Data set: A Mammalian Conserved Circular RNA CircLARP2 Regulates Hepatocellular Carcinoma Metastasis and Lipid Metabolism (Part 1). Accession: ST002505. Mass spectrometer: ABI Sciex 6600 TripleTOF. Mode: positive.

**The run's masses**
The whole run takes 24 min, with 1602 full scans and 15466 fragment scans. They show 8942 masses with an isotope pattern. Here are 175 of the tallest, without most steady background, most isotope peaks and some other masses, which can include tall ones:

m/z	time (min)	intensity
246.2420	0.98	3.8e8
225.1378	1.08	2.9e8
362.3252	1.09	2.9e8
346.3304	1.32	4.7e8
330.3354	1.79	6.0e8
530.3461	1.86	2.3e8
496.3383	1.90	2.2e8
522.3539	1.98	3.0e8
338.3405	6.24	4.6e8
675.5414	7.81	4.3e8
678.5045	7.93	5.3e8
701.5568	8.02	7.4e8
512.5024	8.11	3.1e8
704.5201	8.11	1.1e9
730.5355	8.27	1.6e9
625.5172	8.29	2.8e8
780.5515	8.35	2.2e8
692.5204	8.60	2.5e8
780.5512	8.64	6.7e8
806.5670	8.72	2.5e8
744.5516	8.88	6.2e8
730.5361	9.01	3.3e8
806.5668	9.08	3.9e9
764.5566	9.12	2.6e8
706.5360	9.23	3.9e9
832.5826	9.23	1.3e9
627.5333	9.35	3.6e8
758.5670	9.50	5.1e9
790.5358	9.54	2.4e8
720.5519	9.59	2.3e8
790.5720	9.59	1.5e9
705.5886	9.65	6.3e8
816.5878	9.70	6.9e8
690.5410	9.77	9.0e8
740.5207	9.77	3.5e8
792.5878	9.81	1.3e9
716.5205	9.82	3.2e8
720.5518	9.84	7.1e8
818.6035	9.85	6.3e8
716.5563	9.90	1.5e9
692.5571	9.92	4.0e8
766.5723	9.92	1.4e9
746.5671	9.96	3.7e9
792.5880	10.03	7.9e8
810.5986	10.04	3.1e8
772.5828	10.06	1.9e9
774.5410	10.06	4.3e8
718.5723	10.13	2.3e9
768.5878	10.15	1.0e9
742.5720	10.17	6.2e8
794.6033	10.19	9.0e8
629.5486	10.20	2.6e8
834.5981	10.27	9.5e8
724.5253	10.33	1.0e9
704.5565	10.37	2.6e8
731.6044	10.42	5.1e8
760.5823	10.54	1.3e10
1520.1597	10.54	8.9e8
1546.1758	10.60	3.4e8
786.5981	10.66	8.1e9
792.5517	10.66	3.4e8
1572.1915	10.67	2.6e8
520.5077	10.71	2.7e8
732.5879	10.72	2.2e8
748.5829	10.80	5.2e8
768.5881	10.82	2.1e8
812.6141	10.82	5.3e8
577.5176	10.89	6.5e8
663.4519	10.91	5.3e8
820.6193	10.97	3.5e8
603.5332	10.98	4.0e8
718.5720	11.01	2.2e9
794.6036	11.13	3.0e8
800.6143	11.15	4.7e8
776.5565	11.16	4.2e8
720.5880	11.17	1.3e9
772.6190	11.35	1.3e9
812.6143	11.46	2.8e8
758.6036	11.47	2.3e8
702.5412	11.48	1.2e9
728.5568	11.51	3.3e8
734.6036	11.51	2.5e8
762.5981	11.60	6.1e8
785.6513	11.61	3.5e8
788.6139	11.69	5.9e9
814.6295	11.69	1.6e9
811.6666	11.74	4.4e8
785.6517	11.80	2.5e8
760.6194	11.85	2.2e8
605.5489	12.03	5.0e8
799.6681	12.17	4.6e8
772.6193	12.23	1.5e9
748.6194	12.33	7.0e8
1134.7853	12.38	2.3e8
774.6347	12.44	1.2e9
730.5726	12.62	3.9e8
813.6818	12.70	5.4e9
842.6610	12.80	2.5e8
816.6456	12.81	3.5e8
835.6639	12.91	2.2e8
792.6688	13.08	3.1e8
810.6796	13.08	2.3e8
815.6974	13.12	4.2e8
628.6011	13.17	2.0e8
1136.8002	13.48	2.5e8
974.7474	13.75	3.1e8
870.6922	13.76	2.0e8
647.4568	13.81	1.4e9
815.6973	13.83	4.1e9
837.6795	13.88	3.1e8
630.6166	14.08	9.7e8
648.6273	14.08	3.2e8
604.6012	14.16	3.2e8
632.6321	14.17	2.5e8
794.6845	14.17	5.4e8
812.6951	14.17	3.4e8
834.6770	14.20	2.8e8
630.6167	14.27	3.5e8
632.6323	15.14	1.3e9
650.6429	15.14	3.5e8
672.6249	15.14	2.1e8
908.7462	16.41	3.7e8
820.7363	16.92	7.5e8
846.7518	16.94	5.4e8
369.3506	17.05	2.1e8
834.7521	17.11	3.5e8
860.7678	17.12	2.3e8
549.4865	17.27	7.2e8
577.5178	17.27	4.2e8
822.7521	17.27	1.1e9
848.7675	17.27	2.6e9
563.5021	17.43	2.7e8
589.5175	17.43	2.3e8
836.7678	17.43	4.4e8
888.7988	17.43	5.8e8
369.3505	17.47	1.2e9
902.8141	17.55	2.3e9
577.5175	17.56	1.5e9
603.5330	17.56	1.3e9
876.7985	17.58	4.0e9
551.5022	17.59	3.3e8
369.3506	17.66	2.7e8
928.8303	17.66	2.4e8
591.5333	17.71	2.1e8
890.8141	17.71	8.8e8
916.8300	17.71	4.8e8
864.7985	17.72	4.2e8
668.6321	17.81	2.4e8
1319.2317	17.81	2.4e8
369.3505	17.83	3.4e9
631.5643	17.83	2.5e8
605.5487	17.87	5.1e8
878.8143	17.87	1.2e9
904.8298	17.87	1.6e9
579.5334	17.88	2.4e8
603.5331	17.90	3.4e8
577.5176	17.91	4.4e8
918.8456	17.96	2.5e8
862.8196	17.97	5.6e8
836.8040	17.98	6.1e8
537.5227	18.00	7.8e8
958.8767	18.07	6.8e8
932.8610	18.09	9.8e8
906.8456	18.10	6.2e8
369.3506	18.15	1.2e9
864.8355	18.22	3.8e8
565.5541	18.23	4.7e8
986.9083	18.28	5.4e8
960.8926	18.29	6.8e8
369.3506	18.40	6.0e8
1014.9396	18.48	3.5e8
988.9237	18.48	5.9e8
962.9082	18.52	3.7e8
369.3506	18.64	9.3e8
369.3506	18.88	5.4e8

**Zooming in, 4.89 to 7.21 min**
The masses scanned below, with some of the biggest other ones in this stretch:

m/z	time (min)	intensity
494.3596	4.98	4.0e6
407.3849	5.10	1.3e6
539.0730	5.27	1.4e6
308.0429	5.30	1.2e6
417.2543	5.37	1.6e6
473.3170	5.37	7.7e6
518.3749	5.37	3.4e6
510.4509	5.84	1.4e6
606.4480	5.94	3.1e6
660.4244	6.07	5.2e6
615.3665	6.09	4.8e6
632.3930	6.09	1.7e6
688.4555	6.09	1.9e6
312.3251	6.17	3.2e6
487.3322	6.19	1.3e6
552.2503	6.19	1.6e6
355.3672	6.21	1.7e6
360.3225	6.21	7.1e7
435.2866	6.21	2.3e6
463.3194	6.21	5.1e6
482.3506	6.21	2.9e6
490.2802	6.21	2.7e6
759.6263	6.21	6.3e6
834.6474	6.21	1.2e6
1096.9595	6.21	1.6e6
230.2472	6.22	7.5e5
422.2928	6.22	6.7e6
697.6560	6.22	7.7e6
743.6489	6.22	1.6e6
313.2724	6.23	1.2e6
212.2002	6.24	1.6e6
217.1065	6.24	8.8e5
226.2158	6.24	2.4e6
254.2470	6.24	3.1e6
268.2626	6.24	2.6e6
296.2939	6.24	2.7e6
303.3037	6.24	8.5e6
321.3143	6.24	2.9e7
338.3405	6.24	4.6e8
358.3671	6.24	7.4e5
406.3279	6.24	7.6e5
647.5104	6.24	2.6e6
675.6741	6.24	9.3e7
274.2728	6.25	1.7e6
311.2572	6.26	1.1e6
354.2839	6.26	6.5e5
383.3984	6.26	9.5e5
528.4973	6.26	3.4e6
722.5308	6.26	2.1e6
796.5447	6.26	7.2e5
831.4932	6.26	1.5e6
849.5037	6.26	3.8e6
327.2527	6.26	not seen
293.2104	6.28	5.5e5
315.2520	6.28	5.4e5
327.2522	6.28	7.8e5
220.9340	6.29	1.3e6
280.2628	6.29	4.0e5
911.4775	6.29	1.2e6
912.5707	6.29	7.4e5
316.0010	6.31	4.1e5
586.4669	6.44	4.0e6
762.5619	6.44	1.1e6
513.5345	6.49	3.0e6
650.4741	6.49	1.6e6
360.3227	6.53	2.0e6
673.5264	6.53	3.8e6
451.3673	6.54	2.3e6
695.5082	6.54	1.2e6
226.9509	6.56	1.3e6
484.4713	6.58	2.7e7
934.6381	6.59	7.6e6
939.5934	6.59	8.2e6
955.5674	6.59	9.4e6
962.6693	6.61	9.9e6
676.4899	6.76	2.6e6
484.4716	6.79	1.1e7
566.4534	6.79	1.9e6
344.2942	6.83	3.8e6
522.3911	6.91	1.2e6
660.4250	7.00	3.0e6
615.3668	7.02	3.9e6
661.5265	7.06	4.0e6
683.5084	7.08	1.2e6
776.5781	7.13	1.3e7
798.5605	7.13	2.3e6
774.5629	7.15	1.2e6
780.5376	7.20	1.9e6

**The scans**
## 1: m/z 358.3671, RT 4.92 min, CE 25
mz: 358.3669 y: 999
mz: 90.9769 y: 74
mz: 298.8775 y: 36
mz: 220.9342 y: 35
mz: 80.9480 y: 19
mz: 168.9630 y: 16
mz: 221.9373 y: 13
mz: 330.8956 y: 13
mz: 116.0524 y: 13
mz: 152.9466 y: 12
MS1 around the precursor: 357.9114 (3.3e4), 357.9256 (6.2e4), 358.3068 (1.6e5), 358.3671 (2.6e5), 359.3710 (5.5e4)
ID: Best ion formula, uncertain: C22H48NO2+. A better scan would help confirm this. The spectrum may be mixed.

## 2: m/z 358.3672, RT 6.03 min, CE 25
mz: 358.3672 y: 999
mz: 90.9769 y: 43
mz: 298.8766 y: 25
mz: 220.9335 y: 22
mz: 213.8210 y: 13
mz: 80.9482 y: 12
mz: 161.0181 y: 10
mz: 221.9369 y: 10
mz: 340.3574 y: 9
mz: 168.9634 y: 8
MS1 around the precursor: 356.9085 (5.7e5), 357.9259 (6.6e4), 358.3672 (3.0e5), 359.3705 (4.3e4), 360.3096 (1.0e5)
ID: Best ion formula, uncertain: C22H48NO2+. A better scan would help confirm this.

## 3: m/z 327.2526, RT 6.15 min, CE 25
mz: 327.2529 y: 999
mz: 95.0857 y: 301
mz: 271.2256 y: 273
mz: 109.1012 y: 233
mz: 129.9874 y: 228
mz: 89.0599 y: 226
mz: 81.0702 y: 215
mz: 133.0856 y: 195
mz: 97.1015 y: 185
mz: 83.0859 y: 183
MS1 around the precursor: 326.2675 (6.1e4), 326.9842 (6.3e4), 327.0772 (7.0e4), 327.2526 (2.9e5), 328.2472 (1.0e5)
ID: A weak lead: MG 16:2, C19H34O4, [M+H]+. Confidence 0.63.
Peaks: m/z 81.0702 C6H9+ | m/z 83.0859 C6H11+ | m/z 95.0857 C7H11+ | m/z 97.1015 C7H13+ | m/z 109.1012 C8H13+ | m/z 327.2529 C19H35O4+ precursor

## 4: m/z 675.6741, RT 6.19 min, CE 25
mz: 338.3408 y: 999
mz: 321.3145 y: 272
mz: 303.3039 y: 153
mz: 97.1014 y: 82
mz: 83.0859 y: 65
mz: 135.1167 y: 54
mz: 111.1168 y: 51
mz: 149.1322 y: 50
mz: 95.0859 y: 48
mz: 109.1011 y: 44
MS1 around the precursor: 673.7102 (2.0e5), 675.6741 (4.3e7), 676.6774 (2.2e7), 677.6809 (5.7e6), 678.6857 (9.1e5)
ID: The ion is C44H87N2O2+. Confidence 0.98.
Peaks: m/z 83.0859 C6H11+ | m/z 95.0859 C7H11+ | m/z 97.1014 C7H13+ | m/z 109.1011 C8H13+ | m/z 111.1168 C8H15+ | m/z 135.1167 C10H15+ | m/z 149.1322 C11H17+ | m/z 303.3039 C22H39+ | m/z 321.3145 C22H41O+ | m/z 338.3408 C22H44NO+

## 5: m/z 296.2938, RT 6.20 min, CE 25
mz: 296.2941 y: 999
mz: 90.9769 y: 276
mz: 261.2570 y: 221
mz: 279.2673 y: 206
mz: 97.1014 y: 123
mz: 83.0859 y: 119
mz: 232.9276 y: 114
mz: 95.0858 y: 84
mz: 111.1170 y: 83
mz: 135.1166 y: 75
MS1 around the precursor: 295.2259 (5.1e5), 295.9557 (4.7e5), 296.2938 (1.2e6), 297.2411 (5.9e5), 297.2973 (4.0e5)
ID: Best ion formula, uncertain: C19H38NO+. Confidence 0.70.
Peaks: m/z 83.0859 C6H11+ | m/z 95.0858 C7H11+ | m/z 97.1014 C7H13+ (C12H25NO lost) | m/z 111.1170 C8H15+ (C11H23NO lost) | m/z 135.1166 C10H15+ | m/z 261.2570 C19H33+ (H2O + NH3 lost) | m/z 296.2941 C19H38NO+ precursor

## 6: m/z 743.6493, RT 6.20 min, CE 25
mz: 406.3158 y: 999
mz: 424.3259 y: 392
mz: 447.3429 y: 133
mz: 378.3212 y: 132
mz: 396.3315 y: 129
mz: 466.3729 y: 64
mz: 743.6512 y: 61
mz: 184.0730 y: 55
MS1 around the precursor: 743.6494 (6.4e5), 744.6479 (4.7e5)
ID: Candidate ion formulas, none certain: C43H87N2O7+, score 0.53. Assuming C43H87N2O7+: assigned product ions: 466.3729 C24H52NO7+, 447.3429 C23H47N2O6+, 424.3259 C21H46NO7+, 406.3158 C21H44NO6+, 378.3212 C20H44NO5+. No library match.

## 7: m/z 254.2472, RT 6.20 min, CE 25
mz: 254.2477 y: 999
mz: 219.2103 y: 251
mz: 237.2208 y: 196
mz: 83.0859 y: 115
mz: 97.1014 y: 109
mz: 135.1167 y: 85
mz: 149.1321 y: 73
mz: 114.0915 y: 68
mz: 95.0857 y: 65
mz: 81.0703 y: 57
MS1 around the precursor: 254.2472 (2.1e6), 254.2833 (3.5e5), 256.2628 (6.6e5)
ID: Ion C16H32NO+, likely [M+H]+ of C16H31NO; structure open. Confidence 0.90.
Peaks: m/z 81.0703 C6H9+ (C10H23NO lost) | m/z 83.0859 C6H11+ (C10H21NO lost) | m/z 95.0857 C7H11+ (C9H21NO lost) | m/z 97.1014 C7H13+ (C9H19NO lost) | m/z 114.0915 C6H12NO+ (C10H20 lost) | m/z 135.1167 C10H15+ | m/z 219.2103 C16H27+ (H2O + NH3 lost) | m/z 237.2208 C16H29O+ (NH3 lost) | m/z 254.2477 C16H32NO+ precursor

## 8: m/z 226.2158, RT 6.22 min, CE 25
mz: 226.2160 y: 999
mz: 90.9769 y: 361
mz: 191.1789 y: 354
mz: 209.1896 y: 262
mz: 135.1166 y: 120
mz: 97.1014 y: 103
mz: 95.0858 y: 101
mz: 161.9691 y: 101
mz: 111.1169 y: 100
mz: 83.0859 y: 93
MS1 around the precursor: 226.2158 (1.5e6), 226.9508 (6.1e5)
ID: Best ion formula, uncertain: C14H28NO+. Confidence 0.88.
Peaks: m/z 83.0859 C6H11+ (C8H17NO lost) | m/z 95.0858 C7H11+ (C7H17NO lost) | m/z 97.1014 C7H13+ (C7H15NO lost) | m/z 111.1169 C8H15+ (C6H13NO lost) | m/z 191.1789 C14H23+ (H2O + NH3 lost) | m/z 209.1896 C14H25O+ (NH3 lost) | m/z 226.2160 C14H28NO+ precursor

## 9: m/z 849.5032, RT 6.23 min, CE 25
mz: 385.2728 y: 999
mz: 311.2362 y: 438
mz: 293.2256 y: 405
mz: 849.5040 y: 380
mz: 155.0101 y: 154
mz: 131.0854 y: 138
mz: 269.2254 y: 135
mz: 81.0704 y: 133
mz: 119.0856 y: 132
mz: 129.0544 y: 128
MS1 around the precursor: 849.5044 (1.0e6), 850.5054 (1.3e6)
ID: By mass alone: 131.0854 C10H11+, 129.0544 C6H9O3+, 119.0856 C9H11+, 81.0704 C6H9+. No formula scored well. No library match.

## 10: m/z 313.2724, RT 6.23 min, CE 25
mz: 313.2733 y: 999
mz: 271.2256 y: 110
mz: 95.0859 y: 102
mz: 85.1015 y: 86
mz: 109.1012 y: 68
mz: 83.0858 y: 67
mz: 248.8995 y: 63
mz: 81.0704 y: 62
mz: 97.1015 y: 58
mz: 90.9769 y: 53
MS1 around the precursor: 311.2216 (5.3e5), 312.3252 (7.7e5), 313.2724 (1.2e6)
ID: The ion is C19H37O3+. Confidence 1.00.
Peaks: m/z 81.0704 C6H9+ | m/z 83.0858 C6H11+ | m/z 85.1015 C6H13+ | m/z 95.0859 C7H11+ | m/z 97.1015 C7H13+ | m/z 109.1012 C8H13+ | m/z 313.2733 C19H37O3+ precursor

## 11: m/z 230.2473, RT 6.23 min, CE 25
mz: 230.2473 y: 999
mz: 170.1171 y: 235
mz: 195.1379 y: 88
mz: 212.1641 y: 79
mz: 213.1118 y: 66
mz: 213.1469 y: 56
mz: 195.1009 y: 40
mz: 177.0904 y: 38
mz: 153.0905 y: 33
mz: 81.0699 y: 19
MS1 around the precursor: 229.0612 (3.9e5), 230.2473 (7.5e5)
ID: No formula scored well. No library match.

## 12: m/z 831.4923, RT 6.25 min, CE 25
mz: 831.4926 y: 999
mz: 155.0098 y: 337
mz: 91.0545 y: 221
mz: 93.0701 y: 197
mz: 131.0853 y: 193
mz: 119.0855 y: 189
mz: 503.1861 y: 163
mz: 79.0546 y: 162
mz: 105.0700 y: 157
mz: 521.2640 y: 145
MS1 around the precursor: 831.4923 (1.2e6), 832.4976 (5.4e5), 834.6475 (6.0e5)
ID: By mass alone: 131.0853 C10H11+, 119.0855 C9H11+, 105.0700 C8H9+, 93.0701 C7H9+, 91.0545 C7H7+, 79.0546 C6H7+. Often a marker: 91.0545 (benzyl or tropylium); isomers are possible. No formula scored well. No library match.

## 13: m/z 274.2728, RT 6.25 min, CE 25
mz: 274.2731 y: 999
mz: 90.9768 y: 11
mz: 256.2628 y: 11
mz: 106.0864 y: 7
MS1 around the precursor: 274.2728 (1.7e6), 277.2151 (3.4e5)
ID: Best ion formula, uncertain: C16H36NO2+. Confidence 0.52.
Peaks: m/z 106.0864 C4H12NO2+ (C12H24 lost) | m/z 256.2628 C16H34NO+ (H2O lost) | m/z 274.2731 C16H36NO2+ precursor
Possible structures for C16H32O2 [M+NH4]+ (probability): Palmitic acid, CCCCCCCCCCCCCCCC(=O)O 0.27 | something else 0.73

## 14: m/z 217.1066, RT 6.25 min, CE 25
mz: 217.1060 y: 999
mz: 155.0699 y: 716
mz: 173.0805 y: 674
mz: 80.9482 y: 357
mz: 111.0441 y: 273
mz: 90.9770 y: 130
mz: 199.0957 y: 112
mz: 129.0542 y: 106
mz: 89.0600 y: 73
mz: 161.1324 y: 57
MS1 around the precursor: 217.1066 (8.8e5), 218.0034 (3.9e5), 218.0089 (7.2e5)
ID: Ion C10H17O5+, likely [M+H]+ of C10H16O5; structure open. Confidence 0.79.
Peaks: m/z 89.0600 C4H9O2+ (C6H8O3 lost) | m/z 111.0441 C6H7O2+ (C4H10O3 lost) | m/z 129.0542 C6H9O3+ (C4H8O2 lost) | m/z 155.0699 C8H11O3+ (C2H6O2 lost) | m/z 173.0805 C8H13O4+ (C2H4O lost) | m/z 199.0957 C10H15O4+ (H2O lost) | m/z 217.1060 C10H17O5+ precursor
Possible structures (probability): Lactone G (AA-DEG), O=C1CCCCC(=O)OCCOCCO1 as [M+H]+ 0.29 | bis(2-hydroxyethyl) hexanedioate, O=C(CCCCC(=O)OCCO)OCCO as [M+H-H2O]+ 0.05 | something else 0.66

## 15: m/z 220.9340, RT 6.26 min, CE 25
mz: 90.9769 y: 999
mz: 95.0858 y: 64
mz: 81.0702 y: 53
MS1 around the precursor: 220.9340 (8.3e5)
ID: No formula scored well. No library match.

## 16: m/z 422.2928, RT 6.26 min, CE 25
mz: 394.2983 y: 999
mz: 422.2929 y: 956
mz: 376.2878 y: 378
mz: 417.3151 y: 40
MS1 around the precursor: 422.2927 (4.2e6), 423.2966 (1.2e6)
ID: Mass differences fit CO to 394.2983, CH2O2 to 376.2878. Candidate ion formulas, none certain: C21H44NO5S+, score 0.53. If right, neutral C21H43NO5S, [M+H]+. Assuming C21H44NO5S+: assigned product ions: 394.2983 C20H44NO4S+, 376.2878 C20H42NO3S+. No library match.

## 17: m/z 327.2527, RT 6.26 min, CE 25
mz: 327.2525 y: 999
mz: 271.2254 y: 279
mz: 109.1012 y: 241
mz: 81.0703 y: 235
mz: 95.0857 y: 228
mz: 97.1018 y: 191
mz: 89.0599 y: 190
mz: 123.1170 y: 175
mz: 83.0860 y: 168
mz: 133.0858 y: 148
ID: The ion is C19H35O4+. Confidence 0.99.
Peaks: m/z 81.0703 C6H9+ | m/z 83.0860 C6H11+ | m/z 95.0857 C7H11+ | m/z 97.1018 C7H13+ | m/z 109.1012 C8H13+ | m/z 123.1170 C9H15+ | m/z 327.2525 C19H35O4+ precursor

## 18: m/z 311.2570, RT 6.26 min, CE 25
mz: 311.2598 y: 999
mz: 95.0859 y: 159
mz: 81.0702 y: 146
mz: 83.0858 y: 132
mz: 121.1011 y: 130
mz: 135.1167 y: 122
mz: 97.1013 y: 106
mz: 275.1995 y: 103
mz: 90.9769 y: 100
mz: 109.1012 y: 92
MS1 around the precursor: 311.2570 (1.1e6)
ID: A weak lead: MG 16:1, C19H36O4, [M+H-H2O]+. Confidence 0.65.
Peaks: m/z 81.0702 C6H9+ | m/z 83.0858 C6H11+ | m/z 95.0859 C7H11+ | m/z 97.1013 C7H13+ | m/z 109.1012 C8H13+ | m/z 121.1011 C9H13+ (C10H22O3 lost) | m/z 135.1167 C10H15+ (C9H20O3 lost) | m/z 311.2598 C19H35O3+ precursor

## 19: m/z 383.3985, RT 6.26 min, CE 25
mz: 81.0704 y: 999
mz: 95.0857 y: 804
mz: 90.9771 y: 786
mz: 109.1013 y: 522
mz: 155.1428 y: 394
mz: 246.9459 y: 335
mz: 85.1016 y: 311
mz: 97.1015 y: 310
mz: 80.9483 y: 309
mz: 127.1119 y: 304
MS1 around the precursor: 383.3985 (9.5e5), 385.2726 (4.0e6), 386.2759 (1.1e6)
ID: By mass alone: 155.1428 C10H19O+, 127.1119 C8H15O+, 109.1013 C8H13+, 97.1015 C7H13+, 95.0857 C7H11+, 85.1016 C6H13+, 81.0704 C6H9+. No formula scored well. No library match.

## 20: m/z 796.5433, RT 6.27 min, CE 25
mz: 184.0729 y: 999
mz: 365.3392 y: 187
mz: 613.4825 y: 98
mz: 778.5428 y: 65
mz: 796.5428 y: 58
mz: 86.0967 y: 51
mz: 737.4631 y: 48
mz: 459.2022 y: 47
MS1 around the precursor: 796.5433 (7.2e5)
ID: Ion C44H79NO9P+, likely [M+H]+ of C44H78NO9P; structure open. Confidence 0.81.
Peaks: m/z 86.0967 C5H12N+ | m/z 184.0729 C5H15NO4P+ | m/z 796.5428 C44H79NO9P+ precursor

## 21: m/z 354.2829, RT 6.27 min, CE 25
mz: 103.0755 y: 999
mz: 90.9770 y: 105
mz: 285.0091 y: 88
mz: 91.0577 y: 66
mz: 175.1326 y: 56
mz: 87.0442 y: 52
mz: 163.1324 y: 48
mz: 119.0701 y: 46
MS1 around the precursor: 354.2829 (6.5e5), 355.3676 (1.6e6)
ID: Best ion formula, uncertain: C17H40NO6+. Confidence 0.67.
Peaks: m/z 87.0442 C4H7O2+ | m/z 103.0755 C5H11O2+ | m/z 119.0701 C5H11O3+ | m/z 163.1324 C8H19O3+ (C9H21NO3 lost) | m/z 175.1326 C9H19O3+
Possible structures for C17H36O6 [M+NH4]+ (probability): CCCCOCCOCCOCOCCOCCOCCCC 0.34 | something else 0.66

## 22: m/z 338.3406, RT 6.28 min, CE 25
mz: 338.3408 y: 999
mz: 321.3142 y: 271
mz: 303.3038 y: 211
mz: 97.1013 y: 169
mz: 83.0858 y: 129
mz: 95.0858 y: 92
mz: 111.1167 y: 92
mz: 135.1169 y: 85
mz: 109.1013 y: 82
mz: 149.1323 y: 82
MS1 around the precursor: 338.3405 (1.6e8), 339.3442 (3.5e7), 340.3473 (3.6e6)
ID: The ion is C22H44NO+. Confidence 1.00. Class: Fatty Acyls.
Peaks: m/z 83.0858 C6H11+ | m/z 95.0858 C7H11+ | m/z 97.1013 C7H13+ | m/z 109.1013 C8H13+ | m/z 111.1167 C8H15+ | m/z 135.1169 C10H15+ | m/z 149.1323 C11H17+ | m/z 303.3038 C22H39+ (H2O + NH3 lost) | m/z 338.3408 C22H44NO+ precursor

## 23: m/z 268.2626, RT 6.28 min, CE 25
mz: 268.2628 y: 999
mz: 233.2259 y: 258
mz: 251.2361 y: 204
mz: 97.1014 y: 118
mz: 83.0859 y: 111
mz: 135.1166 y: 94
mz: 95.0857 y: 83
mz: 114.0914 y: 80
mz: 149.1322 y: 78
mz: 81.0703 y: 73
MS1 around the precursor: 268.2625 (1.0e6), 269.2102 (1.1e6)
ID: A weak lead: FA 17:1 amide, C17H33NO, [M+H]+. Confidence 0.58.
Peaks: m/z 81.0703 C6H9+ (C11H25NO lost) | m/z 83.0859 C6H11+ (C11H23NO lost) | m/z 95.0857 C7H11+ (C10H23NO lost) | m/z 97.1014 C7H13+ (C10H21NO lost) | m/z 114.0914 C6H12NO+ (C11H22 lost) | m/z 135.1166 C10H15+ | m/z 233.2259 C17H29+ (H2O + NH3 lost) | m/z 251.2361 C17H31O+ (NH3 lost) | m/z 268.2628 C17H34NO+ precursor

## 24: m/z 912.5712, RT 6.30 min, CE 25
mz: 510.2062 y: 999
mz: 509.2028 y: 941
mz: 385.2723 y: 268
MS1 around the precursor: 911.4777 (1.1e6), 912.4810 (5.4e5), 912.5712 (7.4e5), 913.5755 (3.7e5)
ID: Best ion formula, uncertain: C52H83NO10P+.

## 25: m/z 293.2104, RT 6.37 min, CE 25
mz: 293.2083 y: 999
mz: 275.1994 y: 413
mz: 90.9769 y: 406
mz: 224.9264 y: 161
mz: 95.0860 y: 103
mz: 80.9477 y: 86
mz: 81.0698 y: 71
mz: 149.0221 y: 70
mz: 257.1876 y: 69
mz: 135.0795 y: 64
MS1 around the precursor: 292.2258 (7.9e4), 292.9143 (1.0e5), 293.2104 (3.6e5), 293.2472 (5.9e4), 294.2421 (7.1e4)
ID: By mass alone: 95.0860 C7H11+, 81.0698 C6H9+. No formula scored well. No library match.

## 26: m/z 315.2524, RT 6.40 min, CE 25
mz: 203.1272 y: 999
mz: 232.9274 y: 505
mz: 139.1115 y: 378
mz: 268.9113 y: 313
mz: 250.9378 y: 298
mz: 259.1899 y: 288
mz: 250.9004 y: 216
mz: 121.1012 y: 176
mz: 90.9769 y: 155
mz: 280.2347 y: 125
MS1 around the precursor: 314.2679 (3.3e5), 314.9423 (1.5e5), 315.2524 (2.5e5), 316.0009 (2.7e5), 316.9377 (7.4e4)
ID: [M+H]+ of C18H34O4; a weak lead is Dibutyl sebacate, CCCCOC(=O)CCCCCCCCC(=O)OCCCC or something close to it. Confidence 0.69.
Peaks: m/z 121.1012 C9H13+ | m/z 139.1115 C9H15O+ (C9H20O3 lost) | m/z 203.1272 C10H19O4+ (C8H16 lost) | m/z 259.1899 C14H27O4+ (C4H8 lost)
Possible structures for C18H34O4 [M+H]+ (probability): Dibutyl sebacate, CCCCOC(=O)CCCCCCCCC(=O)OCCCC 0.26 | bis(2-methylpropyl) decanedioate, CC(C)COC(=O)CCCCCCCCC(=O)OCC(C)C 0.05 | 10-octoxy-10-oxodecanoic acid, CCCCCCCCOC(=O)CCCCCCCCC(=O)O 0.04 | 1-O-butyl 10-O-(2-methylpropyl) decanedioate, CCCCOC(=O)CCCCCCCCC(=O)OCC(C)C 0.03 | something else 0.62

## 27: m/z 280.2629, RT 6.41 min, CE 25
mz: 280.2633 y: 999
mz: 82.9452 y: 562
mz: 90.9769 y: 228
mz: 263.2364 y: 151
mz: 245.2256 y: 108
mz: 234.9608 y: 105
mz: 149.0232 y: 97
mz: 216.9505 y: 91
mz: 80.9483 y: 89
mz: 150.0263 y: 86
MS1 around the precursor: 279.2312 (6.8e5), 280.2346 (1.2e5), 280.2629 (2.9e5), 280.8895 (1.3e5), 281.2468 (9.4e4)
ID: The ion is C18H34NO+. A better scan would help confirm this.

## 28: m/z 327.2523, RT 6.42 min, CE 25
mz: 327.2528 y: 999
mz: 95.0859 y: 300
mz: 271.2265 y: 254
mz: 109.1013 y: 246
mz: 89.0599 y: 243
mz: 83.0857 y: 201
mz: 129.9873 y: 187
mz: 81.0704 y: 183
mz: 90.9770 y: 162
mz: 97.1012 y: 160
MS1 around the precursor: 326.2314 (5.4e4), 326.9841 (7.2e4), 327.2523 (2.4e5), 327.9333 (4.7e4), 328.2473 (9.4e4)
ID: A weak lead: MG 16:2, C19H34O4, [M+H]+. Confidence 0.63.
Peaks: m/z 81.0704 C6H9+ | m/z 83.0857 C6H11+ | m/z 95.0859 C7H11+ | m/z 97.1012 C7H13+ | m/z 109.1013 C8H13+ | m/z 271.2265 C16H31O3+ (C3H4O lost) | m/z 327.2528 C19H35O4+ precursor

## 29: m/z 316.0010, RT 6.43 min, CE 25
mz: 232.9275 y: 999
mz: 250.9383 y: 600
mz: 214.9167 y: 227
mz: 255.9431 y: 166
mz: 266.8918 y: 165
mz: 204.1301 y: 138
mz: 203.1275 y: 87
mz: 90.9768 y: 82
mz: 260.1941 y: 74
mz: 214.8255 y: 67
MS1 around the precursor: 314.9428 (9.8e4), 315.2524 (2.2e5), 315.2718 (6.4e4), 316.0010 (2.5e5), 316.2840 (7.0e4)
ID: Reads as inorganic or metal-containing ion. Confidence 0.80.

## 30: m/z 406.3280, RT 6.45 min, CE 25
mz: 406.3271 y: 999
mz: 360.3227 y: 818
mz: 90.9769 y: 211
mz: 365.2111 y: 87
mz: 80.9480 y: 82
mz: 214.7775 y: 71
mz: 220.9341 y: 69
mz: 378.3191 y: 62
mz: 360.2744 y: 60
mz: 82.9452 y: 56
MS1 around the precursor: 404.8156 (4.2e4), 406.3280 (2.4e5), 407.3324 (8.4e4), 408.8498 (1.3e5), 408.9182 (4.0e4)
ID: The ion is C23H45NNaO3+. This ion alone may not settle the call. Confidence 0.91.
Peaks: m/z 360.3227 C22H43NNaO+ (CH2O2 lost) | m/z 406.3271 C23H45NNaO3+ precursor

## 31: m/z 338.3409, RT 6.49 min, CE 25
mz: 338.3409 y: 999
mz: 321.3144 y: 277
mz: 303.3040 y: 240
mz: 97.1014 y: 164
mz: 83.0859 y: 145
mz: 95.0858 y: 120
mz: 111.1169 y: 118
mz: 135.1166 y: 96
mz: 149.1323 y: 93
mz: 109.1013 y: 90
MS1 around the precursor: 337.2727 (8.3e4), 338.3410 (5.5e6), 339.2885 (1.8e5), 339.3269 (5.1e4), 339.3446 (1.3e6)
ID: The ion is C22H44NO+. Confidence 1.00. Class: Fatty Acyls.
Peaks: m/z 83.0859 C6H11+ | m/z 95.0858 C7H11+ | m/z 97.1014 C7H13+ | m/z 109.1013 C8H13+ | m/z 111.1169 C8H15+ | m/z 135.1166 C10H15+ | m/z 149.1323 C11H17+ | m/z 303.3040 C22H39+ (H2O + NH3 lost) | m/z 321.3144 C22H41O+ (NH3 lost) | m/z 338.3409 C22H44NO+ precursor

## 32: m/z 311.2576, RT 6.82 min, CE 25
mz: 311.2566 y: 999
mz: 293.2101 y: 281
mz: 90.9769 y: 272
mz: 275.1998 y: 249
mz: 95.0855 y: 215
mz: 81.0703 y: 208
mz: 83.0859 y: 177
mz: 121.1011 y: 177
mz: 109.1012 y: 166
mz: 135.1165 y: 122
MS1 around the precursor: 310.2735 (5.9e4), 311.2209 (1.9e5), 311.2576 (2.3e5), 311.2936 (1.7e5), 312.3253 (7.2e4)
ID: The ion is C19H35O3+. Confidence 1.00. Class: Glycerolipids. The spectrum may be mixed.
Peaks: m/z 81.0703 C6H9+ | m/z 83.0859 C6H11+ | m/z 95.0855 C7H11+ | m/z 109.1012 C8H13+ | m/z 121.1011 C9H13+ (C10H22O3 lost) | m/z 135.1165 C10H15+ (C9H20O3 lost) | m/z 311.2566 C19H35O3+ precursor

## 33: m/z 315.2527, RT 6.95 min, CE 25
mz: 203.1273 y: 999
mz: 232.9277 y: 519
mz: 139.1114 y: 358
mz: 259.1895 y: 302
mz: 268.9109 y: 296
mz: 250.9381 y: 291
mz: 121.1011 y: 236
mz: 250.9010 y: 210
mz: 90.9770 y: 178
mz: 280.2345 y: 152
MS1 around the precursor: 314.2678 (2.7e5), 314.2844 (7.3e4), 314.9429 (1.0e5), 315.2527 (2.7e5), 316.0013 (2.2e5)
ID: [M+H]+ of C18H34O4; a weak lead is Dibutyl sebacate, CCCCOC(=O)CCCCCCCCC(=O)OCCCC or something close to it. Confidence 0.69.
Peaks: m/z 121.1011 C9H13+ | m/z 139.1114 C9H15O+ (C9H20O3 lost) | m/z 203.1273 C10H19O4+ (C8H16 lost) | m/z 259.1895 C14H27O4+ (C4H8 lost)
Possible structures for C18H34O4 [M+H]+ (probability): Dibutyl sebacate, CCCCOC(=O)CCCCCCCCC(=O)OCCCC 0.26 | bis(2-methylpropyl) decanedioate, CC(C)COC(=O)CCCCCCCCC(=O)OCC(C)C 0.05 | 10-octoxy-10-oxodecanoic acid, CCCCCCCCOC(=O)CCCCCCCCC(=O)O 0.04 | 1-O-butyl 10-O-(2-methylpropyl) decanedioate, CCCCOC(=O)CCCCCCCCC(=O)OCC(C)C 0.03 | something else 0.62

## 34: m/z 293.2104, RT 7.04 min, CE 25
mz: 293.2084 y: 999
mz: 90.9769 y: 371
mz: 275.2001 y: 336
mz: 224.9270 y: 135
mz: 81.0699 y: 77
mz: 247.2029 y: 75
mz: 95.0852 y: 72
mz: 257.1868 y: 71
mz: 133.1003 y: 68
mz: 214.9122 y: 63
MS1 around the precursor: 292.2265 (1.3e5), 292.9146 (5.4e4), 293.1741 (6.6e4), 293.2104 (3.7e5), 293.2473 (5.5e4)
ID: Mass differences fit H2O to 275.2001. By mass alone: 95.0852 C7H11+, 81.0699 C6H9+. No formula scored well. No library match.

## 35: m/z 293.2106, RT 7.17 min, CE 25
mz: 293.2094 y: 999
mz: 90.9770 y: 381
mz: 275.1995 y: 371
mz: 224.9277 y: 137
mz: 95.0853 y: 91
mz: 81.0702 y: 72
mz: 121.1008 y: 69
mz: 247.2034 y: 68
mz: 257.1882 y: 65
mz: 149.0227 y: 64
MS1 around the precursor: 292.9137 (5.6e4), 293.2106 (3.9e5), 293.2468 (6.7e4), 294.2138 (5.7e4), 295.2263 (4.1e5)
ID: By mass alone: 121.1008 C9H13+, 95.0853 C7H11+, 81.0702 C6H9+. No formula scored well. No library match.

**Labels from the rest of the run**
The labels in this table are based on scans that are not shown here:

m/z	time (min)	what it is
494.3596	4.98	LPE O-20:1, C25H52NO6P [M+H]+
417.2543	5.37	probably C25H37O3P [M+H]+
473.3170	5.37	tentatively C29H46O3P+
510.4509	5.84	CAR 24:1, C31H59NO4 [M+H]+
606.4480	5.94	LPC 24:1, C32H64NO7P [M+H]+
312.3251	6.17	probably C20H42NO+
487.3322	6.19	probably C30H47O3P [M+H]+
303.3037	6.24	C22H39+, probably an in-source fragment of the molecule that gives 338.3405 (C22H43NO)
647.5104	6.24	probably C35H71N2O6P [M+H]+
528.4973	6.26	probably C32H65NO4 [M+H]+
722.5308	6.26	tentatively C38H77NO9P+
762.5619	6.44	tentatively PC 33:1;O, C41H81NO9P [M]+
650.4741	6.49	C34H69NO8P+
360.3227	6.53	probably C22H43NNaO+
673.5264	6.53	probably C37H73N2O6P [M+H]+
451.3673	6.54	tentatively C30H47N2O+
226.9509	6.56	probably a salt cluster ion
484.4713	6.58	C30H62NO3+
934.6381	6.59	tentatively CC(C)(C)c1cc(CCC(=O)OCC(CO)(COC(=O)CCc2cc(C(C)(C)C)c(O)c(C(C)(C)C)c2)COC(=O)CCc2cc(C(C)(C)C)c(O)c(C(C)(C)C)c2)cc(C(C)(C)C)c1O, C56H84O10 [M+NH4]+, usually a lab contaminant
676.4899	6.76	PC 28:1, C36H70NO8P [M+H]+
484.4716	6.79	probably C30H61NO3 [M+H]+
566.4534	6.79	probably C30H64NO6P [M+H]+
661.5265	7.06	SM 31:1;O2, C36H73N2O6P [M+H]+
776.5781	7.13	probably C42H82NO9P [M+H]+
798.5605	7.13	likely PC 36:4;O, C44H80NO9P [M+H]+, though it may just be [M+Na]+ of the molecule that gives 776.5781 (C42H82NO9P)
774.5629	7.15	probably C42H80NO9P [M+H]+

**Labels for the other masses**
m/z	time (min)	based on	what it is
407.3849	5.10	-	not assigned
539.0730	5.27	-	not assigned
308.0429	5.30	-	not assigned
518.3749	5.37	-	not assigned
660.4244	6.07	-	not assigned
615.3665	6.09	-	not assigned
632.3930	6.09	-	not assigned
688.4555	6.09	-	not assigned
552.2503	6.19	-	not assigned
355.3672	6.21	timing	probably [M+NH4]+ of the molecule that gives 338.3405 (C22H43NO)
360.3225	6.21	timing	probably [M+Na]+ of the molecule that gives 338.3405 (C22H43NO)
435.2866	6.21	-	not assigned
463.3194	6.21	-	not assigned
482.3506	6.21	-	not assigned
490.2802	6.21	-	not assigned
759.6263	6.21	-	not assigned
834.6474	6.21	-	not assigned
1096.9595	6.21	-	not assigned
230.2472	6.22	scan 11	not assigned
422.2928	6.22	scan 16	not assigned
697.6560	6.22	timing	probably [2M+Na]+ of the molecule that gives 338.3405 (C22H43NO)
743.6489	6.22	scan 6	not assigned
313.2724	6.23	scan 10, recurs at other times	C19H37O3+ (perhaps background, or a peak's tail)
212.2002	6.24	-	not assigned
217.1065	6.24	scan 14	probably C10H16O5 [M+H]+
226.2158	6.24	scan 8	tentatively C14H28NO+
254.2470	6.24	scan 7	probably C16H31NO [M+H]+
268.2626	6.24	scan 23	tentatively FA 17:1 amide, C17H33NO [M+H]+, usually a lab contaminant
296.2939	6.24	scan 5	tentatively C19H38NO+
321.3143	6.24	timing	probably [M+H-NH3]+ of the molecule that gives 338.3405 (C22H43NO)
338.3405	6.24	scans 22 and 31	C22H44NO+, which with 360.3225, 355.3672, 675.6741, 697.6560, 321.3143 and 303.3037 fits [M+H]+ of C22H43NO
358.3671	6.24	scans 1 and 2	tentatively C22H48NO2+ (the spectrum may be mixed)
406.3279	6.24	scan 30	probably C23H45NNaO3+
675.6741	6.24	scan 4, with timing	probably [2M+H]+ of the molecule that gives 338.3405 (C22H43NO)
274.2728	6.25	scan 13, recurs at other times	tentatively C16H36NO2+ (perhaps background, or a peak's tail)
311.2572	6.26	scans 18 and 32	tentatively MG 16:1, C19H36O4 [M+H-H2O]+
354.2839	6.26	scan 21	tentatively C17H40NO6+
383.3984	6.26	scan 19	not assigned
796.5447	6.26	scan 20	probably C44H78NO9P [M+H]+
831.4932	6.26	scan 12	not assigned
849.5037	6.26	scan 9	not assigned
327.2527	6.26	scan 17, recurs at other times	C19H35O4+ (not in the survey scan, so doubtful) (perhaps background, or a peak's tail)
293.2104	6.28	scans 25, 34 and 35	not assigned
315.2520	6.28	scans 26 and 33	tentatively Dibutyl sebacate or an isomer, C18H34O4 [M+H]+, usually a lab contaminant
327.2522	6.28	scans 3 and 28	tentatively MG 16:2, C19H34O4 [M+H]+
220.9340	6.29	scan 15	not assigned
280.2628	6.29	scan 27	probably C18H34NO+
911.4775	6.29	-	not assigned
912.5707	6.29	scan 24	tentatively C52H83NO10P+
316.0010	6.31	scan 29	probably an inorganic or metal-containing ion
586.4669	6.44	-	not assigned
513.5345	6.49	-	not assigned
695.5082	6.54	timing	probably [M+Na]+ of the molecule that gives 673.5264 (C37H73N2O6P)
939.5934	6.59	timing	probably [M+Na]+ of the molecule that gives 934.6381 (C56H84O10), usually a lab contaminant
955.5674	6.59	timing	probably [M+K]+ of the molecule that gives 934.6381 (C56H84O10), usually a lab contaminant
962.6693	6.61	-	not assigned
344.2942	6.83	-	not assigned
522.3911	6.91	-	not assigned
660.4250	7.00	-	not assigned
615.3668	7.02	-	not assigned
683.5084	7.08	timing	probably [M+Na]+ of the molecule that gives 661.5265 (SM 31:1;O2)
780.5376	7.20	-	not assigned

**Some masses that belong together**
- At 6.24 min, 7 masses probably come from one molecule, C22H43NO: 338.3405 [M+H]+, 360.3225 [M+Na]+, 355.3672 [M+NH4]+, 675.6741 [2M+H]+, 697.6560 [2M+Na]+, 321.3143 [M+H-NH3]+ and 303.3037 fragment.
- At 6.53 min, 2 masses probably come from one molecule, C37H73N2O6P: 673.5264 [M+H]+ and 695.5082 [M+Na]+.
- At 6.59 min, 3 masses probably come from one molecule, tentatively CC(C)(C)c1cc(CCC(=O)OCC(CO)(COC(=O)CCc2cc(C(C)(C)C)c(O)c(C(C)(C)C)c2)COC(=O)CCc2cc(C(C)(C)C)c(O)c(C(C)(C)C)c2)cc(C(C)(C)C)c1O (C56H84O10), usually a lab contaminant: 934.6381 [M+NH4]+, 939.5934 [M+Na]+ and 955.5674 [M+K]+.
- At 7.06 min, 2 masses probably come from one molecule, SM 31:1;O2 (C36H73N2O6P): 661.5265 [M+H]+ and 683.5084 [M+Na]+.